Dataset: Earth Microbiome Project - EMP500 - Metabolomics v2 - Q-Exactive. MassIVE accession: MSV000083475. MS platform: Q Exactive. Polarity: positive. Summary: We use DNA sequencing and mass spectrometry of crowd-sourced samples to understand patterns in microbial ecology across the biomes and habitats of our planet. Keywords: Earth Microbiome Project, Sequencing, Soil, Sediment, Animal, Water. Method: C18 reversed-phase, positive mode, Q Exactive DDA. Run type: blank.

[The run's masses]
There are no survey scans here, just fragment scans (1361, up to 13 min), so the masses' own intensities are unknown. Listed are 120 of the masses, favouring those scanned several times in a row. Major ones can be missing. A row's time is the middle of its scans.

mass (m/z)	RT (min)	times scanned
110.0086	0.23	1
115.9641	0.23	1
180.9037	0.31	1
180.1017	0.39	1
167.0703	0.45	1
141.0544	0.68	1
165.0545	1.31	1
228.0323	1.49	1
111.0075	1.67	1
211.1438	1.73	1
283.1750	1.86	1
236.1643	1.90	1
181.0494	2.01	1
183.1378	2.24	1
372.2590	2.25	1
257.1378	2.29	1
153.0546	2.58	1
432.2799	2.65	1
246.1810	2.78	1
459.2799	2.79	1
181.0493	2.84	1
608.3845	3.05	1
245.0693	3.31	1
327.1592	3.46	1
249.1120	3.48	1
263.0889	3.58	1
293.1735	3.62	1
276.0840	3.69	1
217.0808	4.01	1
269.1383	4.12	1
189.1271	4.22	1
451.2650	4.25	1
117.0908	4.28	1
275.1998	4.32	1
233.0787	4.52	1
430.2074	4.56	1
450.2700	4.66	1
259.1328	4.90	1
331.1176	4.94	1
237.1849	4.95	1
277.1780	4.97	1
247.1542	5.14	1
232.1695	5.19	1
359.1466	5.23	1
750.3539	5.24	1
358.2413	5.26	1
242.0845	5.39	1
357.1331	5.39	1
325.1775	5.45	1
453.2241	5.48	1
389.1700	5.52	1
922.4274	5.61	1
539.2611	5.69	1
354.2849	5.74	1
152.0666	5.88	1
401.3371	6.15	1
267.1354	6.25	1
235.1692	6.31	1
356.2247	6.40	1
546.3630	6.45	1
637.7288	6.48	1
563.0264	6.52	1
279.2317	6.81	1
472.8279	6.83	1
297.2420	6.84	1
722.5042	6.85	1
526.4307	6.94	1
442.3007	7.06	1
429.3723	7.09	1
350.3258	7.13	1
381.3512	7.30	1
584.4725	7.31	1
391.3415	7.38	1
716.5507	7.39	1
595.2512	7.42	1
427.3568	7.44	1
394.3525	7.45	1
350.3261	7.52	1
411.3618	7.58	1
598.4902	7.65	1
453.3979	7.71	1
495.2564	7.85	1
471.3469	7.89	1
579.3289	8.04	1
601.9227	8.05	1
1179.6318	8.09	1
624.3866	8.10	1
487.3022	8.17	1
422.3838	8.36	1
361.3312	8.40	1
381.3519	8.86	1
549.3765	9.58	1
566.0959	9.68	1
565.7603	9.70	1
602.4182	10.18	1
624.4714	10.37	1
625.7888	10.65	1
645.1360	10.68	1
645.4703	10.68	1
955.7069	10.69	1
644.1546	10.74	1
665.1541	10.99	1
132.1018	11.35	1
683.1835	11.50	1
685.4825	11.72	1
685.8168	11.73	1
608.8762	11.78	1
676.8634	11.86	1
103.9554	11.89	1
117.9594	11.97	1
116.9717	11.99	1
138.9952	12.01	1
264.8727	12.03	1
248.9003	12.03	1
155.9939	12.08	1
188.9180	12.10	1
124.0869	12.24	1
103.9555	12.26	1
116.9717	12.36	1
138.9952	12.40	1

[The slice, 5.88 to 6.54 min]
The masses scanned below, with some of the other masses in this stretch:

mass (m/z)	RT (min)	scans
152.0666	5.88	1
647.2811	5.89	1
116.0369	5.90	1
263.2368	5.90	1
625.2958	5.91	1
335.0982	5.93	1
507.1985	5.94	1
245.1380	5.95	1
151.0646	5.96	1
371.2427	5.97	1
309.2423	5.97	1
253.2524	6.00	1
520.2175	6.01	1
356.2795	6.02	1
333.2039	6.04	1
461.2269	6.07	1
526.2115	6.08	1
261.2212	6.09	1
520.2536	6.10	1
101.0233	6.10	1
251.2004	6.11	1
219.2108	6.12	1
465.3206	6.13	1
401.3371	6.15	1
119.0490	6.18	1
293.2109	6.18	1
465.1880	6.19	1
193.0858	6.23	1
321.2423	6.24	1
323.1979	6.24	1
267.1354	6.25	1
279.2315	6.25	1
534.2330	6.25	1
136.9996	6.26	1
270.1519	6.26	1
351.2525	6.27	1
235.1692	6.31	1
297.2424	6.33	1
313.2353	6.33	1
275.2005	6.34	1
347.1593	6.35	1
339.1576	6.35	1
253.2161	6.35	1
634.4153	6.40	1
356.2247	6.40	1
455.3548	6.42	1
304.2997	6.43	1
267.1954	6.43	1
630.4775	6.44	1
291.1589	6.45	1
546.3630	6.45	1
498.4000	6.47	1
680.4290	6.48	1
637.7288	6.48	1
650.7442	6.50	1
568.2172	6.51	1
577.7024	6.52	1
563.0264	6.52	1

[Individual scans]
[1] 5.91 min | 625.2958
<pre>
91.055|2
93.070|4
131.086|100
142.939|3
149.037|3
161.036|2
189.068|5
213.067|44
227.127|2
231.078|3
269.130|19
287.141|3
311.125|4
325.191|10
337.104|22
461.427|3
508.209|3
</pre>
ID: Small ions: 131.086 C10H11+. Formula: undetermined. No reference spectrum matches.

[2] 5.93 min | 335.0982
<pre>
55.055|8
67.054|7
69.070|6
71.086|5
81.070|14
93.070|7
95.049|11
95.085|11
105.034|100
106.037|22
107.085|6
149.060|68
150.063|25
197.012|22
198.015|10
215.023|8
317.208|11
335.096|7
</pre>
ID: Tentative formulas, best first: C14H15N4O6+, score 0.52. The first would be C14H14N4O6 as [M+H]+. Under C14H15N4O6+: fragments: 149.060 C9H9O2+, 107.085 C8H11+, 105.034 C7H5O+, 95.085 C7H11+, 95.049 C6H7O+, 93.070 C7H9+, 81.070 C6H9+, 69.070 C5H9+, 67.054 C5H7+, 55.055 C4H7+. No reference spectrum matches.

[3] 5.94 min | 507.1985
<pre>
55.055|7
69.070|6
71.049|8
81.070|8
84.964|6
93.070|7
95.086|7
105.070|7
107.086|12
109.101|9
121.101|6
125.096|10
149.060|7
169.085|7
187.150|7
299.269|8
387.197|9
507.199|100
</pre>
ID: Tentative composition C27H32NaO8+. This ion alone may not settle the call. Estimated probability 0.69.
Peaks: 55.055: C4H7+; 69.070: C5H9+; 71.049: C4H7O+; 81.070: C6H9+; 93.070: C7H9+; 95.086: C7H11+; 105.070: C8H9+; 107.086: C8H11+; 109.101: C8H13+; 121.101: C9H13+; 125.096: C8H13O+; 149.060: C9H9O2+; 169.085: C9H13O3+; 507.199: C27H32NaO8+ (precursor)

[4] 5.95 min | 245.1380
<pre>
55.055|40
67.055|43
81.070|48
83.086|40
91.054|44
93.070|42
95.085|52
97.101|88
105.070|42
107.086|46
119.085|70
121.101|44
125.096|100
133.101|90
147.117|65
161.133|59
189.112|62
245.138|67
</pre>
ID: Tentative composition C12H21O5+. May be an in-source fragment. Estimated probability 0.63.
Peaks: 55.055: C4H7+; 67.055: C5H7+; 81.070: C6H9+; 83.086: C6H11+; 91.054: C7H7+; 93.070: C7H9+; 95.085: C7H11+; 97.101: C7H13+; 105.070: C8H9+; 107.086: C8H11+; 119.085: C9H11+; 121.101: C9H13+; 125.096: C8H13O+; 133.101: C10H13+; 147.117: C11H15+; 189.112: C9H17O4+ (loss of C3H4O); 245.138: C12H21O5+ (precursor)

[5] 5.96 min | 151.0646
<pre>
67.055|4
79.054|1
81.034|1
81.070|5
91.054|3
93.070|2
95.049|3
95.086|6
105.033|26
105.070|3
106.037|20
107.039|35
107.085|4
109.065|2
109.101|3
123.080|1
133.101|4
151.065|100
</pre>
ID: Small ions: 105.070 C8H9+, 95.049 C6H7O+, 93.070 C7H9+, 91.054 C7H7+, 81.070 C6H9+. Formula: undetermined. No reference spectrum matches.

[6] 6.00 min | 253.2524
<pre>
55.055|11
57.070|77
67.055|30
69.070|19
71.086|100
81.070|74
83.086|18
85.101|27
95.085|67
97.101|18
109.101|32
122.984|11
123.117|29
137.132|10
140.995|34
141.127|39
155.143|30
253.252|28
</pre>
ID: The ion is C17H33O+. Estimated probability 1.00. Likely class: Fatty Acyls.
Peaks: 55.055: C4H7+; 57.070: C4H9+; 67.055: C5H7+; 69.070: C5H9+; 71.086: C5H11+; 81.070: C6H9+; 83.086: C6H11+; 85.101: C6H13+; 95.085: C7H11+; 97.101: C7H13+; 109.101: C8H13+; 123.117: C9H15+; 137.132: C10H17+; 141.127: C9H17O+; 155.143: C10H19O+ (loss of C7H14); 253.252: C17H33O+ (precursor)

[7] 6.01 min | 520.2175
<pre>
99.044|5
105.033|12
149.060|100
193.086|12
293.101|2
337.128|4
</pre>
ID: C26H34NO10+; most likely C26H30O10 as [M+NH4]+. No structure assigned. Estimated probability 0.97. Likely class: Benzene and substituted derivatives.
Peaks: 99.044: C5H7O2+; 105.033: C7H5O+; 149.060: C9H9O2+; 193.086: C11H13O3+
Ranked candidates for C26H30O10 [M+NH4]+: O=C(CCC(=O)OCCOCCOC(=O)c1ccccc1)OCCOCCOC(=O)c1ccccc1 (in silico): 23%; not listed: 77%

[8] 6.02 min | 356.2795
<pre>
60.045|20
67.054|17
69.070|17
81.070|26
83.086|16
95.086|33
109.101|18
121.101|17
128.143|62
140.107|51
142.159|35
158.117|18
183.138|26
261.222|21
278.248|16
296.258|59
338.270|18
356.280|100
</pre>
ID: C20H38NO4+; most likely C20H37NO4 as [M+H]+. No structure assigned. Estimated probability 0.82.
Peaks: 60.045: C2H6NO+; 67.054: C5H7+; 69.070: C5H9+; 81.070: C6H9+; 83.086: C6H11+; 95.086: C7H11+; 109.101: C8H13+; 121.101: C9H13+; 128.143: C8H18N+; 140.107: C8H14NO+; 142.159: C9H20N+; 158.117: C8H16NO2+; 183.138: C11H19O2+; 261.222: C18H29O+; 278.248: C18H32NO+ (loss of C2H6O3); 296.258: C18H34NO2+ (loss of C2H4O2); 338.270: C20H36NO3+ (loss of H2O); 356.280: C20H38NO4+ (precursor)

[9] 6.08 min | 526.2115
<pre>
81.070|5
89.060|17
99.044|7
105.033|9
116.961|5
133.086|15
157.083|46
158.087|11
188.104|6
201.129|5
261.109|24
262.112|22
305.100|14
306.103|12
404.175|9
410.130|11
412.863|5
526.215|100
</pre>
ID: Tentative composition C27H34NaO9+. What was isolated is the M+1 isotope of that ion. Estimated probability 0.72.

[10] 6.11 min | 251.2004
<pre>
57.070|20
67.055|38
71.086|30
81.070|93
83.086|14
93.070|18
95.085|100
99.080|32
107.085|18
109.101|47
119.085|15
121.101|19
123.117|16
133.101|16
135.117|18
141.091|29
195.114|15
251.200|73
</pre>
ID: The ion is C16H27O2+. Estimated probability 1.00. Likely class: Fatty Acyls.
Peaks: 57.070: C4H9+; 67.055: C5H7+; 71.086: C5H11+; 81.070: C6H9+; 83.086: C6H11+; 93.070: C7H9+; 95.085: C7H11+; 99.080: C6H11O+; 107.085: C8H11+; 109.101: C8H13+; 119.085: C9H11+; 121.101: C9H13+; 123.117: C9H15+; 133.101: C10H13+; 135.117: C10H15+; 141.091: C8H13O2+; 251.200: C16H27O2+ (precursor)

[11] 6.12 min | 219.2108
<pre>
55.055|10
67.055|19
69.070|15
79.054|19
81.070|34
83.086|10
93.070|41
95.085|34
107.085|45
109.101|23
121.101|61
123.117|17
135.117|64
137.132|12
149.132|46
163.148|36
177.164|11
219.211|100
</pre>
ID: The ion is C16H27+. Estimated probability 1.00.
Peaks: 55.055: C4H7+; 67.055: C5H7+; 69.070: C5H9+; 79.054: C6H7+; 81.070: C6H9+; 83.086: C6H11+; 93.070: C7H9+; 95.085: C7H11+; 107.085: C8H11+; 109.101: C8H13+; 121.101: C9H13+ (loss of C7H14); 123.117: C9H15+ (loss of C7H12); 135.117: C10H15+ (loss of C6H12); 137.132: C10H17+ (loss of C6H10); 149.132: C11H17+ (loss of C5H10); 163.148: C12H19+ (loss of C4H8); 177.164: C13H21+ (loss of C3H6); 219.211: C16H27+ (precursor)

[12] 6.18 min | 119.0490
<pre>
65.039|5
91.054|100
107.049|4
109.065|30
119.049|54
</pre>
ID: The ion is C8H7O+. Estimated probability 1.00.
Peaks: 65.039: C5H5+ (loss of C3H2O); 91.054: C7H7+ (loss of CO); 119.049: C8H7O+ (precursor)

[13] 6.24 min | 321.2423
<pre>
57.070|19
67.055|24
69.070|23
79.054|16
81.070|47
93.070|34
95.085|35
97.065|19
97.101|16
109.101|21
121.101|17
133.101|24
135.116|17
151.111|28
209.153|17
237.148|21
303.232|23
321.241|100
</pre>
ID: The ion is C20H33O3+. Estimated probability 1.00.
Peaks: 57.070: C4H9+; 67.055: C5H7+; 69.070: C5H9+; 79.054: C6H7+; 81.070: C6H9+; 93.070: C7H9+; 95.085: C7H11+; 97.065: C6H9O+; 97.101: C7H13+; 109.101: C8H13+; 121.101: C9H13+; 133.101: C10H13+; 135.116: C10H15+; 151.111: C10H15O+; 209.153: C13H21O2+; 237.148: C14H21O3+ (loss of C6H12); 303.232: C20H31O2+ (loss of H2O); 321.241: C20H33O3+ (precursor)

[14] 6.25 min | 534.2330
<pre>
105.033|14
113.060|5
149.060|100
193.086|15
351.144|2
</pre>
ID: C27H36NO10+; most likely C27H32O10 as [M+NH4]+. No structure assigned. Estimated probability 0.96. Likely class: Benzene and substituted derivatives.
Peaks: 105.033: C7H5O+; 113.060: C6H9O2+; 149.060: C9H9O2+; 193.086: C11H13O3+
Ranked candidates for C27H32O10 [M+NH4]+: O=C(CCCC(=O)OCCOCCOC(=O)c1ccccc1)OCCOCCOC(=O)c1ccccc1 (in silico): 20%; not listed: 80%

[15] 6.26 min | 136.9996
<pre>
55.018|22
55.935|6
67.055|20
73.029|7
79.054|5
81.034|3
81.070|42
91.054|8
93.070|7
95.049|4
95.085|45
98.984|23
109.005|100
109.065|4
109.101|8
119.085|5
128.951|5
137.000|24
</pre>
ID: Tentatively 3-Phosphonopropionic acid, O=C(O)CCP(=O)(O)O (C3H7O5P, [M+H-H2O]+). Estimated probability 0.65.
Peaks: 55.018: C3H3O+ (loss of H3O3P); 98.984: H4O4P+ (loss of C3H2); 109.005: C2H6O3P+ (loss of CO); 137.000: C3H6O4P+ (precursor)
Ranked candidates for C3H7O5P [M+H-H2O]+: 3-Phosphonopropionic acid, O=C(O)CCP(=O)(O)O: 65%; not listed: 35%

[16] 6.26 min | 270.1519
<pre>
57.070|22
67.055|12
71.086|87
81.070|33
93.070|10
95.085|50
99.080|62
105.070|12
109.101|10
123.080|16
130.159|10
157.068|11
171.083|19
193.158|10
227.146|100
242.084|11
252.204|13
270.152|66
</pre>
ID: C14H24NO2S+; most likely C14H23NO2S as [M+H]+. No structure assigned. Estimated probability 0.74.
Peaks: 57.070: C4H9+; 67.055: C5H7+; 71.086: C5H11+; 81.070: C6H9+; 93.070: C7H9+; 95.085: C7H11+; 99.080: C6H11O+; 105.070: C8H9+; 109.101: C8H13+; 123.080: C8H11O+; 130.159: C8H20N+; 157.068: C8H13OS+; 171.083: C9H15OS+ (loss of C5H9NO); 193.158: C13H21O+ (loss of CH3NOS); 227.146: C13H23OS+ (loss of HNCO); 270.152: C14H24NO2S+ (precursor)

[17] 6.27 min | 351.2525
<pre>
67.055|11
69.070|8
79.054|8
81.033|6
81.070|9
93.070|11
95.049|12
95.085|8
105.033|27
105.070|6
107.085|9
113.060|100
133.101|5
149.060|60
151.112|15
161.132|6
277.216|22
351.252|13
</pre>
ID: The ion is C21H35O4+. Estimated probability 0.94.
Peaks: 67.055: C5H7+; 69.070: C5H9+; 79.054: C6H7+; 81.033: C5H5O+; 81.070: C6H9+; 93.070: C7H9+; 95.049: C6H7O+; 95.085: C7H11+; 105.033: C7H5O+; 105.070: C8H9+; 107.085: C8H11+; 113.060: C6H9O2+; 133.101: C10H13+; 149.060: C9H9O2+; 151.112: C10H15O+; 161.132: C12H17+; 277.216: C18H29O2+ (loss of C3H6O2); 351.252: C21H35O4+ (precursor)

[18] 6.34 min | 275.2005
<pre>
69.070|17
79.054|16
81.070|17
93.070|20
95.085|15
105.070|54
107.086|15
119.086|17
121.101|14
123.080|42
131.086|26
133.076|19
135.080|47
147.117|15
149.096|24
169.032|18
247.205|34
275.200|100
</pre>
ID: The ion is C18H27O2+. Estimated probability 1.00.
Peaks: 69.070: C5H9+; 79.054: C6H7+; 81.070: C6H9+; 93.070: C7H9+; 95.085: C7H11+; 105.070: C8H9+; 107.086: C8H11+; 119.086: C9H11+; 121.101: C9H13+; 123.080: C8H11O+; 131.086: C10H11+; 135.080: C9H11O+; 147.117: C11H15+; 149.096: C10H13O+; 247.205: C17H27O+ (loss of CO); 275.200: C18H27O2+ (precursor)

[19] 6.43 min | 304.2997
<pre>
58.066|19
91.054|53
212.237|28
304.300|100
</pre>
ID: [M]+ of C21H38N: Benzododecinium, CCCCCCCCCCCC[N+](C)(C)Cc1ccccc1, or an isomer much like it. Estimated probability 0.97. Likely class: Benzene and substituted derivatives.
Peaks: 58.066: C3H8N+; 91.054: C7H7+; 212.237: C14H30N+ (loss of C7H8); 304.300: C21H38N+ (precursor)

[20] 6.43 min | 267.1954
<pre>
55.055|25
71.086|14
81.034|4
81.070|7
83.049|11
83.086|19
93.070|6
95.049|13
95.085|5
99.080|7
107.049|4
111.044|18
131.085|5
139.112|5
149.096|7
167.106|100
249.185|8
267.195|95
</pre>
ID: The ion is C16H27O3+. Estimated probability 1.00.
Peaks: 55.055: C4H7+; 71.086: C5H11+; 81.070: C6H9+; 83.049: C5H7O+; 83.086: C6H11+; 93.070: C7H9+; 95.049: C6H7O+; 95.085: C7H11+; 99.080: C6H11O+; 107.049: C7H7O+; 111.044: C6H7O2+; 131.085: C10H11+; 139.112: C9H15O+; 149.096: C10H13O+; 167.106: C10H15O2+; 249.185: C16H25O2+ (loss of H2O); 267.195: C16H27O3+ (precursor)

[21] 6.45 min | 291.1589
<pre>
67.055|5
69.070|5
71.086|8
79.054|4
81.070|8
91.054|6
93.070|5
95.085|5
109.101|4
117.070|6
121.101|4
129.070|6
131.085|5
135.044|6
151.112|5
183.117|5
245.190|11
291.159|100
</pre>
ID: Tentative composition C17H23O4+. Estimated probability 0.63.
Peaks: 67.055: C5H7+; 69.070: C5H9+; 71.086: C5H11+; 79.054: C6H7+; 81.070: C6H9+; 91.054: C7H7+; 93.070: C7H9+; 95.085: C7H11+; 109.101: C8H13+; 117.070: C9H9+; 121.101: C9H13+; 129.070: C10H9+; 131.085: C10H11+; 135.044: C8H7O2+; 151.112: C10H15O+; 183.117: C14H15+; 291.159: C17H23O4+ (precursor)

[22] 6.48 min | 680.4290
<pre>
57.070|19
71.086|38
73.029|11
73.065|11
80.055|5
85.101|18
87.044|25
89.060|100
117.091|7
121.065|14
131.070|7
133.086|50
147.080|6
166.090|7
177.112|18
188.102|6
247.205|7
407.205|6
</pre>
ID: Tentative formulas, best first: C37H63NO8P+, score 0.60. The first would be C37H62NO8P as [M+H]+. Under C37H63NO8P+: fragments: 247.205 C17H27O+, 147.080 C10H11O+, 131.070 C6H11O3+, 121.065 C8H9O+, 117.091 C6H13O2+, 87.044 C4H7O2+, 85.101 C6H13+, 73.065 C4H9O+, 73.029 C3H5O2+, 71.086 C5H11+, 57.070 C4H9+. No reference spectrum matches.

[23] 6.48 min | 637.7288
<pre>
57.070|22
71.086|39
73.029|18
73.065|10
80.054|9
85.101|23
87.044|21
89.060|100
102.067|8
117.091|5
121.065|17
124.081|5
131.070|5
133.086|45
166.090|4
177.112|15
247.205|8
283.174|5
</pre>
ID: Small ions: 133.086 C6H13O3+, 131.070 C6H11O3+, 121.065 C8H9O+, 117.091 C6H13O2+, 89.060 C4H9O2+, 87.044 C4H7O2+, 85.101 C6H13+, 73.065 C4H9O+, 73.029 C3H5O2+, 71.086 C5H11+, 57.070 C4H9+. Commonly read as 133.086 (polyethylene glycol unit), 89.060 (polyethylene glycol unit), though other structures fit. Formula: undetermined. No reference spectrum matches.

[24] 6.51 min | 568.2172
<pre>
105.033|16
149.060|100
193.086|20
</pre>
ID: C30H34NO10+; most likely C30H30O10 as [M+NH4]+. No structure assigned. Estimated probability 0.99.
Peaks: 105.033: C7H5O+; 149.060: C9H9O2+; 193.086: C11H13O3+
Ranked candidates for C30H30O10 [M+NH4]+: O=C(OCCOCCOC(=O)c1ccccc1C(=O)OCCOCCOC(=O)c1ccccc1)c1ccccc1 (in silico): 19%; not listed: 81%

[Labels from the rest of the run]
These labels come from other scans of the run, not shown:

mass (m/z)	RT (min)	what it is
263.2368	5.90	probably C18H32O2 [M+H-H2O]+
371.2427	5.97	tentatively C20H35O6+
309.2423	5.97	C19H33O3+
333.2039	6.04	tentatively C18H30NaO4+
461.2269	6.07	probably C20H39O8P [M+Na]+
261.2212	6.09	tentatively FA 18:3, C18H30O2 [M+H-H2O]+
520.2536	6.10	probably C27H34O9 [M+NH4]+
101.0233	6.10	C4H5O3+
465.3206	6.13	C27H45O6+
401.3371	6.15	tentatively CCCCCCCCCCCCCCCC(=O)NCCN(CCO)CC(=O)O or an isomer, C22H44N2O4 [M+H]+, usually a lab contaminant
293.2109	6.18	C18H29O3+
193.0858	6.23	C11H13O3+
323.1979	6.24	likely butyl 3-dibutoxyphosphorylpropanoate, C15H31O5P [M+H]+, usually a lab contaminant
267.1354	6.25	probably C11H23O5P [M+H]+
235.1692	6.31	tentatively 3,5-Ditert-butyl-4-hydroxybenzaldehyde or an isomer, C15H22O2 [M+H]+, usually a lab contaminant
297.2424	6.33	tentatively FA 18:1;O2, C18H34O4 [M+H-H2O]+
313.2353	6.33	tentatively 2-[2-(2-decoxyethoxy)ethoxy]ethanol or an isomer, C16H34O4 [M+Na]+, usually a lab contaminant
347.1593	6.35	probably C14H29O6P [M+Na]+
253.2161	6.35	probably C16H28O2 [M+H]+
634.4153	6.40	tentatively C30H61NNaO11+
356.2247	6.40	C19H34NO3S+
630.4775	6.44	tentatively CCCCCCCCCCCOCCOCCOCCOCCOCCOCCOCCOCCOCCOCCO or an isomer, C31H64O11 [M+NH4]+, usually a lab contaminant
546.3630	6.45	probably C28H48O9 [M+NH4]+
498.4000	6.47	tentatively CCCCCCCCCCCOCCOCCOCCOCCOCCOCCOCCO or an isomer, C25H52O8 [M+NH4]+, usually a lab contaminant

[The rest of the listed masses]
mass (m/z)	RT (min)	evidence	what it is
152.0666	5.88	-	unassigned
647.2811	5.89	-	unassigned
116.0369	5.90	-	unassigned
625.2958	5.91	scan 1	unassigned
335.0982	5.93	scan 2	unassigned
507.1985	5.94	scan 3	tentatively C27H32NaO8+
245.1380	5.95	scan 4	tentatively C12H21O5+
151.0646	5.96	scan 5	unassigned
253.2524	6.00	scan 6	C17H33O+
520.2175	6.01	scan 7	probably C26H30O10 [M+NH4]+
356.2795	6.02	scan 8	probably C20H37NO4 [M+H]+
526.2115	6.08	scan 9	perhaps an isotope peak of C27H34NaO9+
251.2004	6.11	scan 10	C16H27O2+
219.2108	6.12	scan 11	C16H27+
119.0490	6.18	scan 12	C8H7O+
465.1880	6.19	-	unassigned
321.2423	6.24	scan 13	C20H33O3+
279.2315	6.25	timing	probably [M+H-2H2O]+ of the molecule that gives 297.2424 (tentatively FA 18:1;O2)
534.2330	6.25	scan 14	probably C27H32O10 [M+NH4]+
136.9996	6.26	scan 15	tentatively 3-Phosphonopropionic acid, C3H7O5P [M+H-H2O]+
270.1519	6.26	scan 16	probably C14H23NO2S [M+H]+
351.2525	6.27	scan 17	C21H35O4+
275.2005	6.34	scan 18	C18H27O2+
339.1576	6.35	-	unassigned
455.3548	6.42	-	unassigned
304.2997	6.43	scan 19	Benzododecinium or an isomer, C21H38N [M]+, usually a lab contaminant
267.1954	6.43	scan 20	C16H27O3+
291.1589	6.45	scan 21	tentatively C17H23O4+
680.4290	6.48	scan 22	unassigned
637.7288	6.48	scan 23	unassigned
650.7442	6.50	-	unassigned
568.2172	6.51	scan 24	probably C30H30O10 [M+NH4]+
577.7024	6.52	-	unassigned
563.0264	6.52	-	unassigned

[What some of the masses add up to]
- At 6.33 min, 2 masses probably come from one molecule, tentatively FA 18:1;O2 (C18H34O4): 297.2424 [M+H-H2O]+ and 279.2315 [M+H-2H2O]+.